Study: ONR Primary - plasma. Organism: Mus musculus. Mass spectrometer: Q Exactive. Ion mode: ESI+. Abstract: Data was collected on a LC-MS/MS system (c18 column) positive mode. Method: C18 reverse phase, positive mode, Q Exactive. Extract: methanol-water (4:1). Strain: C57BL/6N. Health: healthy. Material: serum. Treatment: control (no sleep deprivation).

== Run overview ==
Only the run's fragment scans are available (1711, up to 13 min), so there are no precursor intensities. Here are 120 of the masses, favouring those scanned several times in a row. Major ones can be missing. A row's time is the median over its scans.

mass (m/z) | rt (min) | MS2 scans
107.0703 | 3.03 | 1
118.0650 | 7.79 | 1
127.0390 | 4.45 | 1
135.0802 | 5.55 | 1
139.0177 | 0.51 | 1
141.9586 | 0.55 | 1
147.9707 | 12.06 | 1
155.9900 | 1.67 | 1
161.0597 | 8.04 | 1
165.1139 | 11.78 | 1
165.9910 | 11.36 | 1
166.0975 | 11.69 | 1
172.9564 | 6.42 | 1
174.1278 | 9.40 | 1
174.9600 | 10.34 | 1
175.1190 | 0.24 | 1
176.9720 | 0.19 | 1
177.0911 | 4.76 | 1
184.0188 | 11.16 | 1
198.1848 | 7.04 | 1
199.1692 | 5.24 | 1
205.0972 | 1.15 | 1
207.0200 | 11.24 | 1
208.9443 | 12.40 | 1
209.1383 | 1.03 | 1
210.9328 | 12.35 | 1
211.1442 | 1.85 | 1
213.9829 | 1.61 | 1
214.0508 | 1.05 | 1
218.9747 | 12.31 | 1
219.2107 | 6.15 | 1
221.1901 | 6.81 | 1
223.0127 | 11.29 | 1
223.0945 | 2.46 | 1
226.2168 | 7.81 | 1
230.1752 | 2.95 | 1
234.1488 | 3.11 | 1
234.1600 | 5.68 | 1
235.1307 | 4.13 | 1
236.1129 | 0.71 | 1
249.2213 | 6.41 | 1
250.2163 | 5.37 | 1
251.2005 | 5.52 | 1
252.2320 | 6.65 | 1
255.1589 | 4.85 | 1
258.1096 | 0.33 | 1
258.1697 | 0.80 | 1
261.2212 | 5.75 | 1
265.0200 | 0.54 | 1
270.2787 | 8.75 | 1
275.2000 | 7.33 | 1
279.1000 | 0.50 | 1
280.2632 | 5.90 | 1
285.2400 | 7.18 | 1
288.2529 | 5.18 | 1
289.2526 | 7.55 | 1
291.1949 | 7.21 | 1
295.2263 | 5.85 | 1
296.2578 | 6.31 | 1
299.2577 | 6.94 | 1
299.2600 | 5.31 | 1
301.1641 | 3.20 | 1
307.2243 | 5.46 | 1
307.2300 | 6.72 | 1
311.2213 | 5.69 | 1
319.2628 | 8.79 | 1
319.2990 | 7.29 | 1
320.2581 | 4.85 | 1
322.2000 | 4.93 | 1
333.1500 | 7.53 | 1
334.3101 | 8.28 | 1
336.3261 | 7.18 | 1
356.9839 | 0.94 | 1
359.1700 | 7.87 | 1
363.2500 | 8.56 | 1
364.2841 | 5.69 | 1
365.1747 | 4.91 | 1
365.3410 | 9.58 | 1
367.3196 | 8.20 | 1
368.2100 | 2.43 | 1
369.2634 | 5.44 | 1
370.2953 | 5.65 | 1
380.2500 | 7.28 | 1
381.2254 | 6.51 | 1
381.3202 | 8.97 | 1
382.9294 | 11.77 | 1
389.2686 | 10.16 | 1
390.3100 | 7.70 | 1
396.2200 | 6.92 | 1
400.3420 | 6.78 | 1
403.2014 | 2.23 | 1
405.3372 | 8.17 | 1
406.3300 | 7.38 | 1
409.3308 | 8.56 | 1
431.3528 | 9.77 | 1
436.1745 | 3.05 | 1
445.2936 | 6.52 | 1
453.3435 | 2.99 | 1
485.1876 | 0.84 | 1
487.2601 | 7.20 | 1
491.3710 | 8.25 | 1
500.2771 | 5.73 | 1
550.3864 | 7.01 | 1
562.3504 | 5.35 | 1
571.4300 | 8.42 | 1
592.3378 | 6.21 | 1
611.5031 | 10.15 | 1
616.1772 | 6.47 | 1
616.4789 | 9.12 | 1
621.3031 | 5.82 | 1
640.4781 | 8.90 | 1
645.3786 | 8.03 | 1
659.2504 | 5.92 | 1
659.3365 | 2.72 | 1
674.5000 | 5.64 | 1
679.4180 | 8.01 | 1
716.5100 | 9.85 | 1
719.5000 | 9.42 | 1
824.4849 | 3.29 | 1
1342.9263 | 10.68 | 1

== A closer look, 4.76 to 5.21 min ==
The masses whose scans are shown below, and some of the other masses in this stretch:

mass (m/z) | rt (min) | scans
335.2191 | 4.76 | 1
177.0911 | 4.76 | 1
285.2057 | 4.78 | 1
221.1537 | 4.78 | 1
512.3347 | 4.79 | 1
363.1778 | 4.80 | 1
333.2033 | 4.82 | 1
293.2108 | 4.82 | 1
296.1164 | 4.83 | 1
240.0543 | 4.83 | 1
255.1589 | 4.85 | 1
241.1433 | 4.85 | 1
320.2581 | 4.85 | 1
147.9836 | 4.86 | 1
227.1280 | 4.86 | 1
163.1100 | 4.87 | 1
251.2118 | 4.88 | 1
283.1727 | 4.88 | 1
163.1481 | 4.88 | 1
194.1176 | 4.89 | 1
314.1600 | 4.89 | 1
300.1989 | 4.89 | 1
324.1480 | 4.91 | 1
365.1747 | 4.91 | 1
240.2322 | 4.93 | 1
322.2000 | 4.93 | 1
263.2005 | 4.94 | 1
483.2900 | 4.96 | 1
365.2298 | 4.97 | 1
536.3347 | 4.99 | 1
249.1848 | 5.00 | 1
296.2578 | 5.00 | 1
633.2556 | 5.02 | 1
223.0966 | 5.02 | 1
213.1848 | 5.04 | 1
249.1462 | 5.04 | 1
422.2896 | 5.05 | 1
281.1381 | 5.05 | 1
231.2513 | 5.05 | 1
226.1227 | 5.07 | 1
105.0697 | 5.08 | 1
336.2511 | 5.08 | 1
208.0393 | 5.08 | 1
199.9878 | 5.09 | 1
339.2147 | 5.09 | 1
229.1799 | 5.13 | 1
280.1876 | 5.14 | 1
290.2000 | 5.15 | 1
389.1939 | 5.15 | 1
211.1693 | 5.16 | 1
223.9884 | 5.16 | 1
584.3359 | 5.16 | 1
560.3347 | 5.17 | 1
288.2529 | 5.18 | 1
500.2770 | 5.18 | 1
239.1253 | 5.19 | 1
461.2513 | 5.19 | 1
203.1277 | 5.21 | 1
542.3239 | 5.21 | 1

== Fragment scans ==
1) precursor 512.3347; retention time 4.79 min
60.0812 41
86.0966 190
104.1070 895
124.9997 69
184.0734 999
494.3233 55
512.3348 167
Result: A weak lead: LPC 16:0;O, C24H50NO8P, [M+H]+.
Peak assignments: 512.3348: C24H51NO8P+ (precursor); 494.3233: C24H49NO7P+; 184.0734: C5H15NO4P+; 124.9997: C2H6O4P+; 104.1070: C5H14NO+; 86.0966: C5H12N+; 60.0812: C3H10N+

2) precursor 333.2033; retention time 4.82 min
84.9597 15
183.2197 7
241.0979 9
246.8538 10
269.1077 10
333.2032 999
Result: Composition C18H30NaO4+; not identified further. Another ion of the same compound would help confirm this.

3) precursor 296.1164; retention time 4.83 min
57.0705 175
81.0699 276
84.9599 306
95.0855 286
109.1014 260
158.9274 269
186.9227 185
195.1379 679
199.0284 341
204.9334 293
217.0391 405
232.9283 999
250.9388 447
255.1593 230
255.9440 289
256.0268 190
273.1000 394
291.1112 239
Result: Best ion formula, uncertain: C11H22NO6S+. The call may need more than this one scan. Much of the strong signal is not assigned to this ion.

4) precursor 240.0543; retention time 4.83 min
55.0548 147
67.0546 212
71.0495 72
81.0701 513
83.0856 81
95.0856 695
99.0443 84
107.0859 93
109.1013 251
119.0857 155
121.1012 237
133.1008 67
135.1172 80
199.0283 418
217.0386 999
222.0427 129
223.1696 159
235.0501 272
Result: Losses from the precursor: H2O to 222.0427. By mass alone: 107.0859 C8H11+, 99.0443 C5H7O2+, 95.0856 C7H11+, 83.0856 C6H11+, 81.0701 C6H9+, 71.0495 C4H7O+, 67.0546 C5H7+, 55.0548 C4H7+.

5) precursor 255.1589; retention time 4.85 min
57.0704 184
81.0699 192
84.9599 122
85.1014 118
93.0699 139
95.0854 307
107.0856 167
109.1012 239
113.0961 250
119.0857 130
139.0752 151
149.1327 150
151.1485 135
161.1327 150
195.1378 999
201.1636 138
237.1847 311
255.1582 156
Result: Best ion formula, uncertain: C14H23O4+.
Peak assignments: 255.1582: C14H23O4+ (precursor); 195.1378: C12H19O2+; 161.1327: C12H17+; 151.1485: C11H19+; 149.1327: C11H17+; 139.0752: C8H11O2+; 119.0857: C9H11+; 113.0961: C7H13O+; 109.1012: C8H13+; 107.0856: C8H11+; 95.0854: C7H11+; 93.0699: C7H9+; 85.1014: C6H13+; 81.0699: C6H9+; 57.0704: C4H9+

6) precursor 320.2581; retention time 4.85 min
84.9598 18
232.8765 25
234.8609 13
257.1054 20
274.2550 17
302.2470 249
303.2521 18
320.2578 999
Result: Ion C20H34NO2+, likely [M+H]+ of C20H33NO2; structure open.
Peak assignments: 320.2578: C20H34NO2+ (precursor); 302.2470: C20H32NO+

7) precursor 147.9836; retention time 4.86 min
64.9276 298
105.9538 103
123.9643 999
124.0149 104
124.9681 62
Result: Likely inorganic or metal-containing ion.

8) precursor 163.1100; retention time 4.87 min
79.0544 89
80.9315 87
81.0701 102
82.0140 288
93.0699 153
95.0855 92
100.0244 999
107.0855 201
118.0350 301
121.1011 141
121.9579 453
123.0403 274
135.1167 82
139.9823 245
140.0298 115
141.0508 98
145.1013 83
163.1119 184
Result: By mass alone: 145.1013 C11H13+, 135.1167 C10H15+, 121.1011 C9H13+, 107.0855 C8H11+, 95.0855 C7H11+, 93.0699 C7H9+, 81.0701 C6H9+, 79.0544 C6H7+.

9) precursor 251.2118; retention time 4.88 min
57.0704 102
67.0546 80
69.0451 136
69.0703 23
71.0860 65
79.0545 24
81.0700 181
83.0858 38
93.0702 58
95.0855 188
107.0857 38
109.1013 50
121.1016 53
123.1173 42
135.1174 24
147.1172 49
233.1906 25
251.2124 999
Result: Formula candidates: C15H27N2O+, score 0.72. The first would be C15H26N2O as [M+H]+. Assuming C15H27N2O+: assigned product ions: 147.1172 C11H15+, 135.1174 C10H15+, 123.1173 C9H15+, 121.1016 C9H13+, 109.1013 C8H13+, 107.0857 C8H11+, 95.0855 C7H11+, 93.0702 C7H9+, 83.0858 C6H11+, 81.0700 C6H9+, 79.0545 C6H7+, 71.0860 C5H11+, 69.0703 C5H9+, 69.0451 C3H5N2+, 67.0546 C5H7+, 57.0704 C4H9+.

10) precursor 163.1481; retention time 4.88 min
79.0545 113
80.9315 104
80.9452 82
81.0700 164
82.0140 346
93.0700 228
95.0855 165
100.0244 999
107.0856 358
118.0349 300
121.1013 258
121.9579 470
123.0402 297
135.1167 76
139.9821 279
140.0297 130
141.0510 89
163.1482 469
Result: Composition C12H19+; not identified further. Possibly formed in the source. Much of the strong signal is not assigned to this ion.

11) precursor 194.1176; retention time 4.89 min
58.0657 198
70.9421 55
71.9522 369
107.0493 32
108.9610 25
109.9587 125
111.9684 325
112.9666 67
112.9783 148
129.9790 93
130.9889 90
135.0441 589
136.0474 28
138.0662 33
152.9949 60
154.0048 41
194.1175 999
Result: Ion C11H16NO2+, likely [M]+ of C11H16NO2; structure open.

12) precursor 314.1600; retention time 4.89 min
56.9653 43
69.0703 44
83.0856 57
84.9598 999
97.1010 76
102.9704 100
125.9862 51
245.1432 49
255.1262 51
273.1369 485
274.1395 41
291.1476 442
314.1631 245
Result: By mass alone: 97.1010 C7H13+, 83.0856 C6H11+.

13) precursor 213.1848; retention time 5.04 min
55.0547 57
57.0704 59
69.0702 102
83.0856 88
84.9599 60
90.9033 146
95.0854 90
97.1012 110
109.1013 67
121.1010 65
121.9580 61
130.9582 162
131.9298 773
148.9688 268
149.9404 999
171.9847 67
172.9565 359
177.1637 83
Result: Best ion formula, uncertain: C13H25O2+. Much of the strong signal is not assigned to this ion.

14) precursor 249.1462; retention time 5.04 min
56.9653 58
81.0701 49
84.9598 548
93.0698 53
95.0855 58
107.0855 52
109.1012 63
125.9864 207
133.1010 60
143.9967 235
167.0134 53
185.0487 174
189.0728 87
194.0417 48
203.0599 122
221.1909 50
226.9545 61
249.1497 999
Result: By mass alone: 109.1012 C8H13+, 107.0855 C8H11+, 95.0855 C7H11+, 93.0698 C7H9+, 81.0701 C6H9+.

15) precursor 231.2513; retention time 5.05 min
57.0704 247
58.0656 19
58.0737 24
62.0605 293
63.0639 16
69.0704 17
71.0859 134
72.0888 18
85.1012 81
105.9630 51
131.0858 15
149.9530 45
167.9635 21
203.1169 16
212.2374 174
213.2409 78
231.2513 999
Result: No confident match or formula.

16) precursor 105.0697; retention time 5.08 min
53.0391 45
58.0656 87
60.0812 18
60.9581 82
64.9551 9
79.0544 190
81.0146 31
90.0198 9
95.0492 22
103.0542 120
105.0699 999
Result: Best ion formula, uncertain: C8H9+.

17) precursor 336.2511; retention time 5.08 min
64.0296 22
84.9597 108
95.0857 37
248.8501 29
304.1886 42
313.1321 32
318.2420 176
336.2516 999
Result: Best ion formula, uncertain: C18H35NNaO3+. A better scan would help confirm this.

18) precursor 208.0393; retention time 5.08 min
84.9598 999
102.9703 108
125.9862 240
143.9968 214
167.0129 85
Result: Probably not a sample metabolite as such: calcium adduct ion, CaC7H10N3O2+.

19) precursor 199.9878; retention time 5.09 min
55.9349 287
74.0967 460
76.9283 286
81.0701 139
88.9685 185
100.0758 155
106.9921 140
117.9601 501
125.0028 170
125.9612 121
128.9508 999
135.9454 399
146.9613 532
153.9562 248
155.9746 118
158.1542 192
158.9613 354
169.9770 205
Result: Likely inorganic or metal-containing ion.

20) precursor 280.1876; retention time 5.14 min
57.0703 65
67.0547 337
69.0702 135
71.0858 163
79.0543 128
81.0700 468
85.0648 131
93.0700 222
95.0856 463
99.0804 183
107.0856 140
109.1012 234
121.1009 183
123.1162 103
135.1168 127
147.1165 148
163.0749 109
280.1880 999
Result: Ion C14H27NNaO3+, likely [M+Na]+ of C14H27NO3; structure open. Another ion of the same compound would help confirm this.
Peak assignments: 280.1880: C14H27NNaO3+ (precursor); 147.1165: C11H15+; 135.1168: C10H15+; 123.1162: C9H15+; 121.1009: C9H13+; 109.1012: C8H13+; 107.0856: C8H11+; 99.0804: C6H11O+; 95.0856: C7H11+; 93.0700: C7H9+; 85.0648: C5H9O+; 81.0700: C6H9+; 79.0543: C6H7+; 71.0858: C5H11+; 69.0702: C5H9+; 67.0547: C5H7+; 57.0703: C4H9+

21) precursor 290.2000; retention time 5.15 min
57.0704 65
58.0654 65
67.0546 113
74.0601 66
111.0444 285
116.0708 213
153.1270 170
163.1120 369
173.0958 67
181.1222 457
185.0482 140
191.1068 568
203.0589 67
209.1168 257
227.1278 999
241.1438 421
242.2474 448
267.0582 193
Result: By mass alone: 74.0601 C3H8NO+, 67.0546 C5H7+, 58.0654 C3H8N+, 57.0704 C4H9+.

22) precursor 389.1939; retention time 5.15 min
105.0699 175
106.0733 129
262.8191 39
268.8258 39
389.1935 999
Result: Best ion formula, uncertain: C20H30NaO6+.

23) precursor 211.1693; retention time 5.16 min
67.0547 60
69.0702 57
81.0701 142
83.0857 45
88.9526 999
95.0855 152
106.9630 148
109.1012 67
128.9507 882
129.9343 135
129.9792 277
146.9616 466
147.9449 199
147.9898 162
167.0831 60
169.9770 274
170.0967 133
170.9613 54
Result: Best ion formula, uncertain: C13H23O2+. Much of the strong signal is not assigned to this ion.

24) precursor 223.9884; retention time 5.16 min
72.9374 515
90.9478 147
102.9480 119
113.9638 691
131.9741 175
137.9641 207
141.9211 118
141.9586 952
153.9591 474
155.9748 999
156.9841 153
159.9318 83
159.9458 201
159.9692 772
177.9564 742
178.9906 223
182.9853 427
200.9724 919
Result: Likely inorganic or metal-containing ion.

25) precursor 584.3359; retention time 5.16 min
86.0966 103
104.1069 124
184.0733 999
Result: A weak lead: LPC 22:6;O, C30H50NO8P, [M+H]+.
Peak assignments: 184.0733: C5H15NO4P+; 104.1069: C5H14NO+; 86.0966: C5H12N+

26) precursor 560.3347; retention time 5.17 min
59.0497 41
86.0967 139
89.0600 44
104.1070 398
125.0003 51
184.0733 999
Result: Ion C28H51NO8P+, likely [M+H]+ of C28H50NO8P; structure open. Likely class: Glycerophospholipids. A better scan would help confirm this.
Peak assignments: 184.0733: C5H15NO4P+; 125.0003: C2H6O4P+; 104.1070: C5H14NO+; 86.0967: C5H12N+; 59.0497: C3H7O+

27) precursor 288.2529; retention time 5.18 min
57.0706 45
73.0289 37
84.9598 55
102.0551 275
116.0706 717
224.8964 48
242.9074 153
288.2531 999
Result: Tentatively 2-(dodecylamino)-3-hydroxybutanoic acid, CCCCCCCCCCCCNC(C(=O)O)C(C)O or a related isomer (C16H33NO3, [M+H]+).
Peak assignments: 288.2531: C16H34NO3+ (precursor); 116.0706: C5H10NO2+; 102.0551: C4H8NO2+; 73.0289: C3H5O2+; 57.0706: C4H9+

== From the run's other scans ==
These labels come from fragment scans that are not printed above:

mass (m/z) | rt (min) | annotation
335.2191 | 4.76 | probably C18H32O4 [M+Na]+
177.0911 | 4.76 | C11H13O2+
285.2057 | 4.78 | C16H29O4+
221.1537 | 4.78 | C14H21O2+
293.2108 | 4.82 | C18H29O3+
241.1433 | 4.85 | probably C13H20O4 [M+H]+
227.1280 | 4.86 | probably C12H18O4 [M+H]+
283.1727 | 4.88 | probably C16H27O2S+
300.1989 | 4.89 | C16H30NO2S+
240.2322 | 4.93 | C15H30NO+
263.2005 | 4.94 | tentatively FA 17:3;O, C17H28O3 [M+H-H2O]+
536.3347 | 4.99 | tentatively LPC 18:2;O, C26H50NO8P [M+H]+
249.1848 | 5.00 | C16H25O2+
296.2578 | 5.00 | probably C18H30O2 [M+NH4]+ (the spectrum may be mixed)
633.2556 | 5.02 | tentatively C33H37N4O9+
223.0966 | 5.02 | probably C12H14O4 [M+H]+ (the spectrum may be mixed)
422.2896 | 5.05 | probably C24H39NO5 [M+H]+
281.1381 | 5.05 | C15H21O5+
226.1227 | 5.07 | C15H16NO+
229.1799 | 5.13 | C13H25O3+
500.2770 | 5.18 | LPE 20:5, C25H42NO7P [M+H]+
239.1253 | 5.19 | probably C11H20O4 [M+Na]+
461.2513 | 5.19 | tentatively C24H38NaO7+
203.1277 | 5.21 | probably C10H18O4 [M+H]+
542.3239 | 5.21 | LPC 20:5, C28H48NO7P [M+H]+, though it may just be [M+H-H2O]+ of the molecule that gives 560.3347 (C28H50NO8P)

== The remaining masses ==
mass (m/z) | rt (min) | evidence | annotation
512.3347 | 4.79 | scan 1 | tentatively LPC 16:0;O, C24H50NO8P [M+H]+
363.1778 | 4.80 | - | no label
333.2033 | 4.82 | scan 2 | probably C18H30NaO4+
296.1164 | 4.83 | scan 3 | tentatively C11H22NO6S+ (the spectrum may be mixed)
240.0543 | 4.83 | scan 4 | no label
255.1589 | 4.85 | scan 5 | tentatively C14H23O4+
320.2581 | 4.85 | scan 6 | probably C20H33NO2 [M+H]+
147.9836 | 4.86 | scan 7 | probably an inorganic or metal-containing ion
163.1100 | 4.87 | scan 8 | no label
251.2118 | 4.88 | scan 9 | no label
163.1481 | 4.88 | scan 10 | probably C12H19+ (the spectrum may be mixed)
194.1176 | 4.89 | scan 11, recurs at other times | probably C11H16NO2 [M]+ (perhaps background, or a peak's tail)
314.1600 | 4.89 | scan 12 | no label
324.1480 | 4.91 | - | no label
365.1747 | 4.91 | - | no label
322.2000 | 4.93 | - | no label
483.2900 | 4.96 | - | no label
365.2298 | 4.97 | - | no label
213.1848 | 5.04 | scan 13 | tentatively C13H25O2+ (the spectrum may be mixed)
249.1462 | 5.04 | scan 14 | no label
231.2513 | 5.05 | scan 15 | no label
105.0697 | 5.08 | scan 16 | tentatively C8H9+
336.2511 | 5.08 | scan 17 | tentatively C18H35NNaO3+
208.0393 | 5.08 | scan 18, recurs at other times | probably a calcium adduct ion (perhaps background, or a peak's tail)
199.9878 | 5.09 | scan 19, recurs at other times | probably an inorganic or metal-containing ion (perhaps background, or a peak's tail)
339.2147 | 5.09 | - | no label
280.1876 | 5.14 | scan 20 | probably C14H27NO3 [M+Na]+
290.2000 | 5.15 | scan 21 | no label
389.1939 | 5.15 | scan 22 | tentatively C20H30NaO6+
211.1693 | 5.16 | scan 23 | tentatively C13H23O2+ (the spectrum may be mixed)
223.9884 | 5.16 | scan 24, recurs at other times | probably an inorganic or metal-containing ion (perhaps background, or a peak's tail)
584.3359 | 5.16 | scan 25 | tentatively LPC 22:6;O, C30H50NO8P [M+H]+
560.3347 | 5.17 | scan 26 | probably C28H50NO8P [M+H]+
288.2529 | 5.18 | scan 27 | tentatively 2-(dodecylamino)-3-hydroxybutanoic acid or an isomer, C16H33NO3 [M+H]+